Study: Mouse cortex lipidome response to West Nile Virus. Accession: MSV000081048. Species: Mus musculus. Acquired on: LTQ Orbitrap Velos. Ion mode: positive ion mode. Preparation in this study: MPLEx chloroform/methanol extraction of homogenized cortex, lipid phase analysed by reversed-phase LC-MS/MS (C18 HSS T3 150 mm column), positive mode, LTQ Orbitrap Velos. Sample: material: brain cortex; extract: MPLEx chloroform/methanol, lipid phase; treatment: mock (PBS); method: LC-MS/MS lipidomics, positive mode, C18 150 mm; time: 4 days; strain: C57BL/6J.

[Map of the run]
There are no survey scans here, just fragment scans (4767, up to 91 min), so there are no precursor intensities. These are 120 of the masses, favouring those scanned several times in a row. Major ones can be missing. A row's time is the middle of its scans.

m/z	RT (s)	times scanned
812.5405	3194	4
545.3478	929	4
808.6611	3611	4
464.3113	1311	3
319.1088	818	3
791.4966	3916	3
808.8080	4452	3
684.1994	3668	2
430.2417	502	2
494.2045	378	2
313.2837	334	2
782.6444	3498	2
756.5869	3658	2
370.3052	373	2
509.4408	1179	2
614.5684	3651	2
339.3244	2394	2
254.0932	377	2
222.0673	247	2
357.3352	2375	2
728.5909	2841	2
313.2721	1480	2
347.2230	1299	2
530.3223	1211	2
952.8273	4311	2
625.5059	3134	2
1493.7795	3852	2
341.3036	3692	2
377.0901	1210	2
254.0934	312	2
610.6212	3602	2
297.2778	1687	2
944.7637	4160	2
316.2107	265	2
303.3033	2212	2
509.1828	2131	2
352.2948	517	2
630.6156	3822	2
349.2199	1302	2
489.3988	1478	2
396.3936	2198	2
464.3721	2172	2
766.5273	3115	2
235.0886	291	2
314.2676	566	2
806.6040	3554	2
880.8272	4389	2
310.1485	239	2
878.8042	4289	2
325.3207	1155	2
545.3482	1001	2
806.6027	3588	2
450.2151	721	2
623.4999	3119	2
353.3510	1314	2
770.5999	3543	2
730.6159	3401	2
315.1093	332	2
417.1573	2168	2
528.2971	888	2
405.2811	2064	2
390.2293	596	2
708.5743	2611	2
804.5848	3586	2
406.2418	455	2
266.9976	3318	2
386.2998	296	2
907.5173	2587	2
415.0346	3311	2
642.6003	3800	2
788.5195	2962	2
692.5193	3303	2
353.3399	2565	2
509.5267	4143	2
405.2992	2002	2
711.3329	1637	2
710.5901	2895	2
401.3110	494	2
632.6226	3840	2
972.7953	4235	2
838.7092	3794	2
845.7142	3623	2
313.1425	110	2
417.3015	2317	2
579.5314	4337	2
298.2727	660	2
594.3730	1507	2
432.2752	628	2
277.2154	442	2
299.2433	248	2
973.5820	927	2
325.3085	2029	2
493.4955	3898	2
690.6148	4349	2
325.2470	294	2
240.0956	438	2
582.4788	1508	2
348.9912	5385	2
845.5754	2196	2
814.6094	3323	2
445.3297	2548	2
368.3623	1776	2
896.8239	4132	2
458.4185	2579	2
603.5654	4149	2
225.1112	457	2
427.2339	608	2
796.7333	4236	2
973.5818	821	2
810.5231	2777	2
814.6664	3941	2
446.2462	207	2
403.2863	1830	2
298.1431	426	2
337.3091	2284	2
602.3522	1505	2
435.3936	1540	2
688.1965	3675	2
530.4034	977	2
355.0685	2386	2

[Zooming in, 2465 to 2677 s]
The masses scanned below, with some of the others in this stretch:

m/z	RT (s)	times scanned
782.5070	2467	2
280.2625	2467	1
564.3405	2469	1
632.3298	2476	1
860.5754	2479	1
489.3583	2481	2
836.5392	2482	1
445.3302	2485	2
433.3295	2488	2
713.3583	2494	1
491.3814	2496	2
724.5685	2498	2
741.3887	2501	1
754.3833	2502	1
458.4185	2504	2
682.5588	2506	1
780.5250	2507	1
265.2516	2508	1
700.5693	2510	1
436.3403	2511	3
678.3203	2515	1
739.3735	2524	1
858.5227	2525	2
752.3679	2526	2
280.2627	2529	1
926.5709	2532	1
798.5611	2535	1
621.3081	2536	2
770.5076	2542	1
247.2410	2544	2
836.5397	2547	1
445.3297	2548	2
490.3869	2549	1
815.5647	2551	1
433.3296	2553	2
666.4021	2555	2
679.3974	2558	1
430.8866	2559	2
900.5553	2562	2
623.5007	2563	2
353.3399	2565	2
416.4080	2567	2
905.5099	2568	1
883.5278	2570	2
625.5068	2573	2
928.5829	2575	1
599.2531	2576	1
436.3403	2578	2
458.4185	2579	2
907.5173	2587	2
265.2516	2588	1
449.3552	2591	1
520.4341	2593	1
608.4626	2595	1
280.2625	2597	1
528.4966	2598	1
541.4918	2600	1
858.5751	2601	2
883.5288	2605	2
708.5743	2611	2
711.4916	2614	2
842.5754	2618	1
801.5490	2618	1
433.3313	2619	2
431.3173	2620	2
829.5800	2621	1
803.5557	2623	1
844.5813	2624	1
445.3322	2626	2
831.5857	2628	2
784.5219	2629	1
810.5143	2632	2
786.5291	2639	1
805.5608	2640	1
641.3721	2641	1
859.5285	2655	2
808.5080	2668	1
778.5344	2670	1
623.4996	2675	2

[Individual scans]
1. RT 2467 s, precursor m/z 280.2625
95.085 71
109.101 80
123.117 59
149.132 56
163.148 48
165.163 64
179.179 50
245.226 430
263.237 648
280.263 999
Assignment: The ion is C18H34NO+.
Peak formulas, by exact mass: m/z 95.085 C7H11+ | m/z 109.101 C8H13+ | m/z 123.117 C9H15+ | m/z 149.132 C11H17+ | m/z 163.148 C12H19+ | m/z 165.163 C12H21+ | m/z 179.179 C13H23+ | m/z 245.226 C18H29+ (H2O + NH3 lost) | m/z 263.237 C18H31O+ (NH3 lost) | m/z 280.263 C18H34NO+ (precursor)

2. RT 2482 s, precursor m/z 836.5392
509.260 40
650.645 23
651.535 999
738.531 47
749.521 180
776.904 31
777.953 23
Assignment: phosphatidylserine; PS 40:6; C46H78NO10P; [M+H]+. Sum composition; the individual chains are not resolved.
Peak formulas, by exact mass: m/z 651.535 C43H71O4+ | m/z 738.531 C45H72NO7+

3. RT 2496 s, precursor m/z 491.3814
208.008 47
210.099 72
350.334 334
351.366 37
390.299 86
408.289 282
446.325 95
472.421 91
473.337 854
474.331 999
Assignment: Ion formula probably C29H51N2O4+. A better scan would help confirm this. Some main peaks are unassigned, so the spectrum may be mixed.

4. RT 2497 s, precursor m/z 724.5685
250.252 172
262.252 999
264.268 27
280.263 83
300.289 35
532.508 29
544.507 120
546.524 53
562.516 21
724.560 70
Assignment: A weak lead: HexCer 36:3;O2, C42H77NO8, [M+H]+.
Peak formulas, by exact mass: m/z 250.252 C17H32N+ | m/z 262.252 C18H32N+ | m/z 280.263 C18H34NO+ | m/z 544.507 C36H66NO2+ | m/z 546.524 C36H68NO2+

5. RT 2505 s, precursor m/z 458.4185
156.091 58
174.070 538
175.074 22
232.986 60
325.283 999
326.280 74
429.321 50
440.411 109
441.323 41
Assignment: The ion is C27H56NO4+. A better scan would help confirm this. Some main peaks are unassigned, so the spectrum may be mixed.

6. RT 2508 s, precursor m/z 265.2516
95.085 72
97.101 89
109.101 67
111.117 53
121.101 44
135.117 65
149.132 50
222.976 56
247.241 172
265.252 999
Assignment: The ion is C18H33O+.
Peak formulas, by exact mass: m/z 95.085 C7H11+ | m/z 97.101 C7H13+ | m/z 109.101 C8H13+ | m/z 111.117 C8H15+ | m/z 121.101 C9H13+ | m/z 135.117 C10H15+ | m/z 149.132 C11H17+ | m/z 247.241 C18H31+ (H2O lost) | m/z 265.252 C18H33O+ (precursor)

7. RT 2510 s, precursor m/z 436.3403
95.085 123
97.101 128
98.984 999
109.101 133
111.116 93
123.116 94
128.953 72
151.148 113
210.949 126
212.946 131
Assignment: Ion formula probably C26H46NO4+. Some main peaks are unassigned, so the spectrum may be mixed.

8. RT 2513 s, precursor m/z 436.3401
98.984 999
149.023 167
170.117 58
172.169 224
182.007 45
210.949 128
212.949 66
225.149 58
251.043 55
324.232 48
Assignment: Ion formula probably C26H46NO4+. A better scan would help confirm this. Some main peaks are unassigned, so the spectrum may be mixed.

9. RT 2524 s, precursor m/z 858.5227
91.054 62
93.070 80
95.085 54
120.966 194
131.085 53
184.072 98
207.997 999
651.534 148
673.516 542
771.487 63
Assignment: Ion C46H78NNaO10P+, likely [M+Na]+ of C46H78NO10P; structure open. Likely class: Glycerophospholipids.
Peak formulas, by exact mass: m/z 91.054 C7H7+ | m/z 93.070 C7H9+ | m/z 95.085 C7H11+ | m/z 131.085 C10H11+ | m/z 207.997 C3H8NNaO6P+

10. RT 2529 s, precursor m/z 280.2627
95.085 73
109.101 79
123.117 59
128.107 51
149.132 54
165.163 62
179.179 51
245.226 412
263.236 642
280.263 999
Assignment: The ion is C18H34NO+.
Peak formulas, by exact mass: m/z 95.085 C7H11+ | m/z 109.101 C8H13+ | m/z 123.117 C9H15+ | m/z 128.107 C7H14NO+ | m/z 149.132 C11H17+ | m/z 165.163 C12H21+ | m/z 179.179 C13H23+ | m/z 245.226 C18H29+ (H2O + NH3 lost) | m/z 263.236 C18H31O+ (NH3 lost) | m/z 280.263 C18H34NO+ (precursor)

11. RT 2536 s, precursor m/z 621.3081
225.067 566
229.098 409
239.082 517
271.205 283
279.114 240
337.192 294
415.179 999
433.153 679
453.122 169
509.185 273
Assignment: Ion formula probably C33H51O7P2+.
Peak formulas, by exact mass: m/z 225.067 C11H14O3P+ | m/z 229.098 C11H18O3P+ | m/z 239.082 C12H16O3P+ | m/z 271.205 C19H27O+ | m/z 279.114 C15H20O3P+ | m/z 337.192 C19H30O3P+ | m/z 415.179 C20H33O5P2+ | m/z 433.153 C19H31O7P2+ | m/z 453.122 C21H27O7P2+ | m/z 509.185 C25H35O7P2+

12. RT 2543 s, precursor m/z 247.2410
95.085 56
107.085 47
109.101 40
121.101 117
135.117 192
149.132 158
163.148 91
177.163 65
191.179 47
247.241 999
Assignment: The ion is C18H31+.
Peak formulas, by exact mass: m/z 95.085 C7H11+ | m/z 107.085 C8H11+ | m/z 109.101 C8H13+ | m/z 121.101 C9H13+ | m/z 135.117 C10H15+ | m/z 149.132 C11H17+ (C7H14 lost) | m/z 163.148 C12H19+ (C6H12 lost) | m/z 177.163 C13H21+ (C5H10 lost) | m/z 191.179 C14H23+ (C4H8 lost) | m/z 247.241 C18H31+ (precursor)

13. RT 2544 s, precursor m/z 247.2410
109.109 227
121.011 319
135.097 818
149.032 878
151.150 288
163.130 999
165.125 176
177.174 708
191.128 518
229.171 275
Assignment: The ion is C18H31+. A better scan would help confirm this. Some main peaks are unassigned, so the spectrum may be mixed.

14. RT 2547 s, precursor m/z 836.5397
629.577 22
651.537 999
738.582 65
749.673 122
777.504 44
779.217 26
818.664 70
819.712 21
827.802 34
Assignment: phosphatidylserine; PS 40:6; C46H78NO10P; [M+H]+. Only the total of carbons and double bonds is known.
Peak formulas, by exact mass: m/z 777.504 C44H74O9P+ (C2H5NO lost)

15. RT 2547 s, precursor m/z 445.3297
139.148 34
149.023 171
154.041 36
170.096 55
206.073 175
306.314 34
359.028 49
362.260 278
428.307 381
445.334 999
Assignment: Likely siloxane background ion. A better scan would help confirm this.

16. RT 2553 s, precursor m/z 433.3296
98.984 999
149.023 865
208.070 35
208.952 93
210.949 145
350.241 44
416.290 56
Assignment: Ion formula probably C27H45O4+. Some main peaks are unassigned, so the spectrum may be mixed.

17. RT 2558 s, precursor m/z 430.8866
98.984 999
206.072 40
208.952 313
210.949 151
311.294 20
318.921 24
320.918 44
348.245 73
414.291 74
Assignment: Likely inorganic or metal-containing ion. A better scan would help confirm this.

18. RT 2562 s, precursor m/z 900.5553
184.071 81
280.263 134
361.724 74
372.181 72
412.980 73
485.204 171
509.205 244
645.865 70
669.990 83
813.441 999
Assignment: Ion formula probably C47H83NO13P+. Another ion of the same compound would help confirm this.

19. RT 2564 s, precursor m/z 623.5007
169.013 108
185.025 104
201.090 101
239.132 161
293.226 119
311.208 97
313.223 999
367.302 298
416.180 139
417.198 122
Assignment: The ion is C41H67O4+. A better scan would help confirm this. Some main peaks are unassigned, so the spectrum may be mixed.

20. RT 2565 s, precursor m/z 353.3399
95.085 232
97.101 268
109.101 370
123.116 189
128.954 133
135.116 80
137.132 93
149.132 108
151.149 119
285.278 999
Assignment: Ion C23H45O2+, likely [M+H]+ of C23H44O2; structure open.
Peak formulas, by exact mass: m/z 95.085 C7H11+ | m/z 97.101 C7H13+ | m/z 109.101 C8H13+ | m/z 123.116 C9H15+ | m/z 135.116 C10H15+ | m/z 137.132 C10H17+ | m/z 149.132 C11H17+ | m/z 151.149 C11H19+ | m/z 285.278 C18H37O2+ (C5H8 lost)

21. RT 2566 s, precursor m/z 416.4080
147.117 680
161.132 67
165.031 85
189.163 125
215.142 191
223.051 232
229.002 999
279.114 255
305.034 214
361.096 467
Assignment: Low-mass fragments fit 161.132 C12H17+, 147.117 C11H15+.

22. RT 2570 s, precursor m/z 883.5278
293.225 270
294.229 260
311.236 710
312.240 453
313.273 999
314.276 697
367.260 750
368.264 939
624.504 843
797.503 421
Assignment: Lipid PI 38:6 (C47H79O13P, [M+H]+); chains and positions are not fixed.
Peak formulas, by exact mass: m/z 293.225 C22H29+ | m/z 311.236 C22H31O+ | m/z 313.273 C19H37O3+ | m/z 367.260 C18H40O5P+

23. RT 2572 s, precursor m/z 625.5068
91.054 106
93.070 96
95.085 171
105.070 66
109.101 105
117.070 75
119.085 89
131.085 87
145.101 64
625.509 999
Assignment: Ion formula probably C41H67O4+.

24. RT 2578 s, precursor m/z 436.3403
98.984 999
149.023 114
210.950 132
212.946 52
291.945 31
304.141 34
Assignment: Ion formula probably C26H46NO4+. Some main peaks are unassigned, so the spectrum may be mixed.

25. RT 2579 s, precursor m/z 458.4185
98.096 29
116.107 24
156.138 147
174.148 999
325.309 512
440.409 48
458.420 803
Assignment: Ion C27H56NO4+, likely [M+H]+ of C27H55NO4; structure open. Likely class: Fatty Acyls.
Peak formulas, by exact mass: m/z 156.138 C9H18NO+ | m/z 174.148 C9H20NO2+ | m/z 325.309 C21H41O2+ | m/z 440.409 C27H54NO3+ (H2O lost) | m/z 458.420 C27H56NO4+ (precursor)
Possible structures for C27H55NO4 [M+H]+ (probability): CCCCCCCCCCCCCCCCCC(=O)OC(C)CN(CC(C)O)CC(C)O (in silico) 0.10 | none of these 0.90

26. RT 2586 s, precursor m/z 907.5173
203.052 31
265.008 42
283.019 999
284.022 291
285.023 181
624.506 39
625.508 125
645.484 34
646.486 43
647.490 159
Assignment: A weak lead: PI 38:6, C47H79O13P, [M+Na]+. The selected precursor is its M+2 isotope peak.

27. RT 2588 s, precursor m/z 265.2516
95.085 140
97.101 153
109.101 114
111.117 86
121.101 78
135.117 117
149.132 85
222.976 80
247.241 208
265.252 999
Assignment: The ion is C18H33O+. Likely class: Fatty Acyls.
Peak formulas, by exact mass: m/z 95.085 C7H11+ | m/z 97.101 C7H13+ | m/z 109.101 C8H13+ | m/z 111.117 C8H15+ | m/z 121.101 C9H13+ | m/z 135.117 C10H15+ | m/z 149.132 C11H17+ | m/z 247.241 C18H31+ (H2O lost) | m/z 265.252 C18H33O+ (precursor)

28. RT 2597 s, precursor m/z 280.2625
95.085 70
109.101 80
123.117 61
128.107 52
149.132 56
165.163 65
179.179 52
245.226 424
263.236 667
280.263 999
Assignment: The ion is C18H34NO+. Likely class: Fatty Acyls.
Peak formulas, by exact mass: m/z 95.085 C7H11+ | m/z 109.101 C8H13+ | m/z 123.117 C9H15+ | m/z 128.107 C7H14NO+ | m/z 149.132 C11H17+ | m/z 165.163 C12H21+ | m/z 179.179 C13H23+ | m/z 245.226 C18H29+ (H2O + NH3 lost) | m/z 263.236 C18H31O+ (NH3 lost) | m/z 280.263 C18H34NO+ (precursor)

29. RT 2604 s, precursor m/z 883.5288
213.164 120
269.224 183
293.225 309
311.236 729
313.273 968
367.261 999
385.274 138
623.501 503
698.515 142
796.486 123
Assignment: Lipid PI 38:6 (C47H79O13P, [M+H]+); chains and positions are not fixed.
Peak formulas, by exact mass: m/z 213.164 C16H21+ | m/z 293.225 C22H29+ | m/z 311.236 C22H31O+ | m/z 313.273 C19H37O3+ | m/z 385.274 C25H37O3+ | m/z 796.486 C43H73O11P+•

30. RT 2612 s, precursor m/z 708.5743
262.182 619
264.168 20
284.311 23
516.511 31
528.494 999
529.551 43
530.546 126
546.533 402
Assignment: Ion formula probably C42H78NO7+. A better scan would help confirm this.

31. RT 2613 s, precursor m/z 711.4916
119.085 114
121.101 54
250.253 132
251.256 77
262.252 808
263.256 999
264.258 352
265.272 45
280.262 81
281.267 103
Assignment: Low-mass fragments fit 121.101 C9H13+, 119.085 C9H11+.

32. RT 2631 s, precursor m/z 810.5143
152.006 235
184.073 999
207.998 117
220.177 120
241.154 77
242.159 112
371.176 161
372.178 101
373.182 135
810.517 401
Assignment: A weak lead: PS 38:6, C44H74NO10P, [M+H]+. The selected precursor is its M+2 isotope peak.

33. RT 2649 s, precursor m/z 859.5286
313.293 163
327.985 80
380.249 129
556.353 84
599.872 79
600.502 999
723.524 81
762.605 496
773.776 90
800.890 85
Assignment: Ion formula probably C45H80O13P+.

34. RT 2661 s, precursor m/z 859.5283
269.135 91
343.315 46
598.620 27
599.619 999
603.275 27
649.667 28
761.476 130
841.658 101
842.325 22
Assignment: Ion formula probably C50H76NaO10+. Some main peaks are unassigned, so the spectrum may be mixed.

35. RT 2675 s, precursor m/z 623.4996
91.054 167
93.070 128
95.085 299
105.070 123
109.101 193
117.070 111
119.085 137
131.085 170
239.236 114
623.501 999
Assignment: Ion C41H67O4+, likely [M+H-H2O]+ of C41H68O5; structure open.
Peak formulas, by exact mass: m/z 91.054 C7H7+ | m/z 93.070 C7H9+ | m/z 95.085 C7H11+ | m/z 105.070 C8H9+ | m/z 109.101 C8H13+ | m/z 117.070 C9H9+ | m/z 119.085 C9H11+ | m/z 131.085 C10H11+ | m/z 239.236 C16H31O+ | m/z 623.501 C41H67O4+ (precursor)

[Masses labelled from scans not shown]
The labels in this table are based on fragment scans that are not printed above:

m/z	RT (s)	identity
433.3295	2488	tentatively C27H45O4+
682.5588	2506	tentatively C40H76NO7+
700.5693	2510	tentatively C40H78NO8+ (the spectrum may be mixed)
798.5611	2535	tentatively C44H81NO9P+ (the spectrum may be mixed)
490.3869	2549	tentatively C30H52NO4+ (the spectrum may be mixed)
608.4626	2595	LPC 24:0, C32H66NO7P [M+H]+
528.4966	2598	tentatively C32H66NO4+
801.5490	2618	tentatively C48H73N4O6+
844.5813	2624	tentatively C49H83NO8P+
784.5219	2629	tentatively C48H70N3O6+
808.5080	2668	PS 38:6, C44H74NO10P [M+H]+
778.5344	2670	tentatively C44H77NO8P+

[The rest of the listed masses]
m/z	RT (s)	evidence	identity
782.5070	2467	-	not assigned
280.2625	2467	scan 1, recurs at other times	C18H34NO+ (perhaps background, or a peak's tail)
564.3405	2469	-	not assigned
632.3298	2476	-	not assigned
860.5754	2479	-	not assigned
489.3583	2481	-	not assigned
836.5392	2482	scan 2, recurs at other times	PS 40:6, C46H78NO10P [M+H]+ (perhaps background, or a peak's tail)
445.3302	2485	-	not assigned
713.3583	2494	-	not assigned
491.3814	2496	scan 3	tentatively C29H51N2O4+ (the spectrum may be mixed)
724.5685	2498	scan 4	tentatively HexCer 36:3;O2, C42H77NO8 [M+H]+
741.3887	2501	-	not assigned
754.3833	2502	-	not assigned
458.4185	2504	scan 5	probably C27H56NO4+ (the spectrum may be mixed)
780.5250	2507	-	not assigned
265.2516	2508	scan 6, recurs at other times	C18H33O+ (perhaps background, or a peak's tail)
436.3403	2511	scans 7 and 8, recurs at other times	tentatively C26H46NO4+ (the spectrum may be mixed) (perhaps background, or a peak's tail)
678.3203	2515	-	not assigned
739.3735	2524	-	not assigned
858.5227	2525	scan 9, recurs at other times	probably C46H78NO10P [M+Na]+ (perhaps background, or a peak's tail)
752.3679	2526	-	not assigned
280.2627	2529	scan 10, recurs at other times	C18H34NO+ (perhaps background, or a peak's tail)
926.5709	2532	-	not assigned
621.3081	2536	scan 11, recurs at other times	tentatively C33H51O7P2+ (perhaps background, or a peak's tail)
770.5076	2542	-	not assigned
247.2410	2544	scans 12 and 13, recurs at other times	C18H31+ (perhaps background, or a peak's tail)
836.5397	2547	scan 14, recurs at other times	PS 40:6, C46H78NO10P [M+H]+ (perhaps background, or a peak's tail)
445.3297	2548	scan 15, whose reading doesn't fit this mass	not assigned
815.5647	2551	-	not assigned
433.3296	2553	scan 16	tentatively C27H45O4+ (the spectrum may be mixed)
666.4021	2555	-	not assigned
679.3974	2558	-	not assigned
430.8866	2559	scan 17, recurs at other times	probably an inorganic or metal-containing ion (perhaps background, or a peak's tail)
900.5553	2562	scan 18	tentatively C47H83NO13P+
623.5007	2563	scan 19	probably C41H67O4+ (the spectrum may be mixed)
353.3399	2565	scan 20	probably C23H44O2 [M+H]+
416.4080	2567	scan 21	not assigned
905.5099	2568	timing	probably [M+Na]+ of the molecule that gives 883.5278 (PI 38:6)
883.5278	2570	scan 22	PI 38:6, C47H79O13P [M+H]+
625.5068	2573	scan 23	perhaps an isotope peak of C41H67O4+
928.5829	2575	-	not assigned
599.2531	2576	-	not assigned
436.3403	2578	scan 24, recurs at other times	tentatively C26H46NO4+ (the spectrum may be mixed) (perhaps background, or a peak's tail)
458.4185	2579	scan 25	probably C27H55NO4 [M+H]+
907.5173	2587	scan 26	perhaps an isotope peak of C47H79NaO13P+
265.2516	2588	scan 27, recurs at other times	C18H33O+ (perhaps background, or a peak's tail)
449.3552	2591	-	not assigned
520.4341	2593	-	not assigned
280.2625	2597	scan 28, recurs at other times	C18H34NO+ (perhaps background, or a peak's tail)
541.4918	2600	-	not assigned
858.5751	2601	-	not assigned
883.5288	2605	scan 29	PI 38:6, C47H79O13P [M+H]+
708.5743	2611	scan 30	tentatively C42H78NO7+
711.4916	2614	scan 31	not assigned
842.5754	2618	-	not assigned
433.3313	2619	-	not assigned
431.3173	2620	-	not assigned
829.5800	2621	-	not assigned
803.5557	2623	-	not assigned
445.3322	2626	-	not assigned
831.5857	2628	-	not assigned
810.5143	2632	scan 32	perhaps an isotope peak of C44H75NO10P+
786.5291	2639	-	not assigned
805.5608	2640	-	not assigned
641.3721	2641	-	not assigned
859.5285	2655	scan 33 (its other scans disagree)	tentatively C45H80O13P+
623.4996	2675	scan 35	probably C41H68O5 [M+H-H2O]+

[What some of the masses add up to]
- At 2570 s, 2 masses probably come from one molecule, PI 38:6 (C47H79O13P): 883.5278 [M+H]+ and 905.5099 [M+Na]+.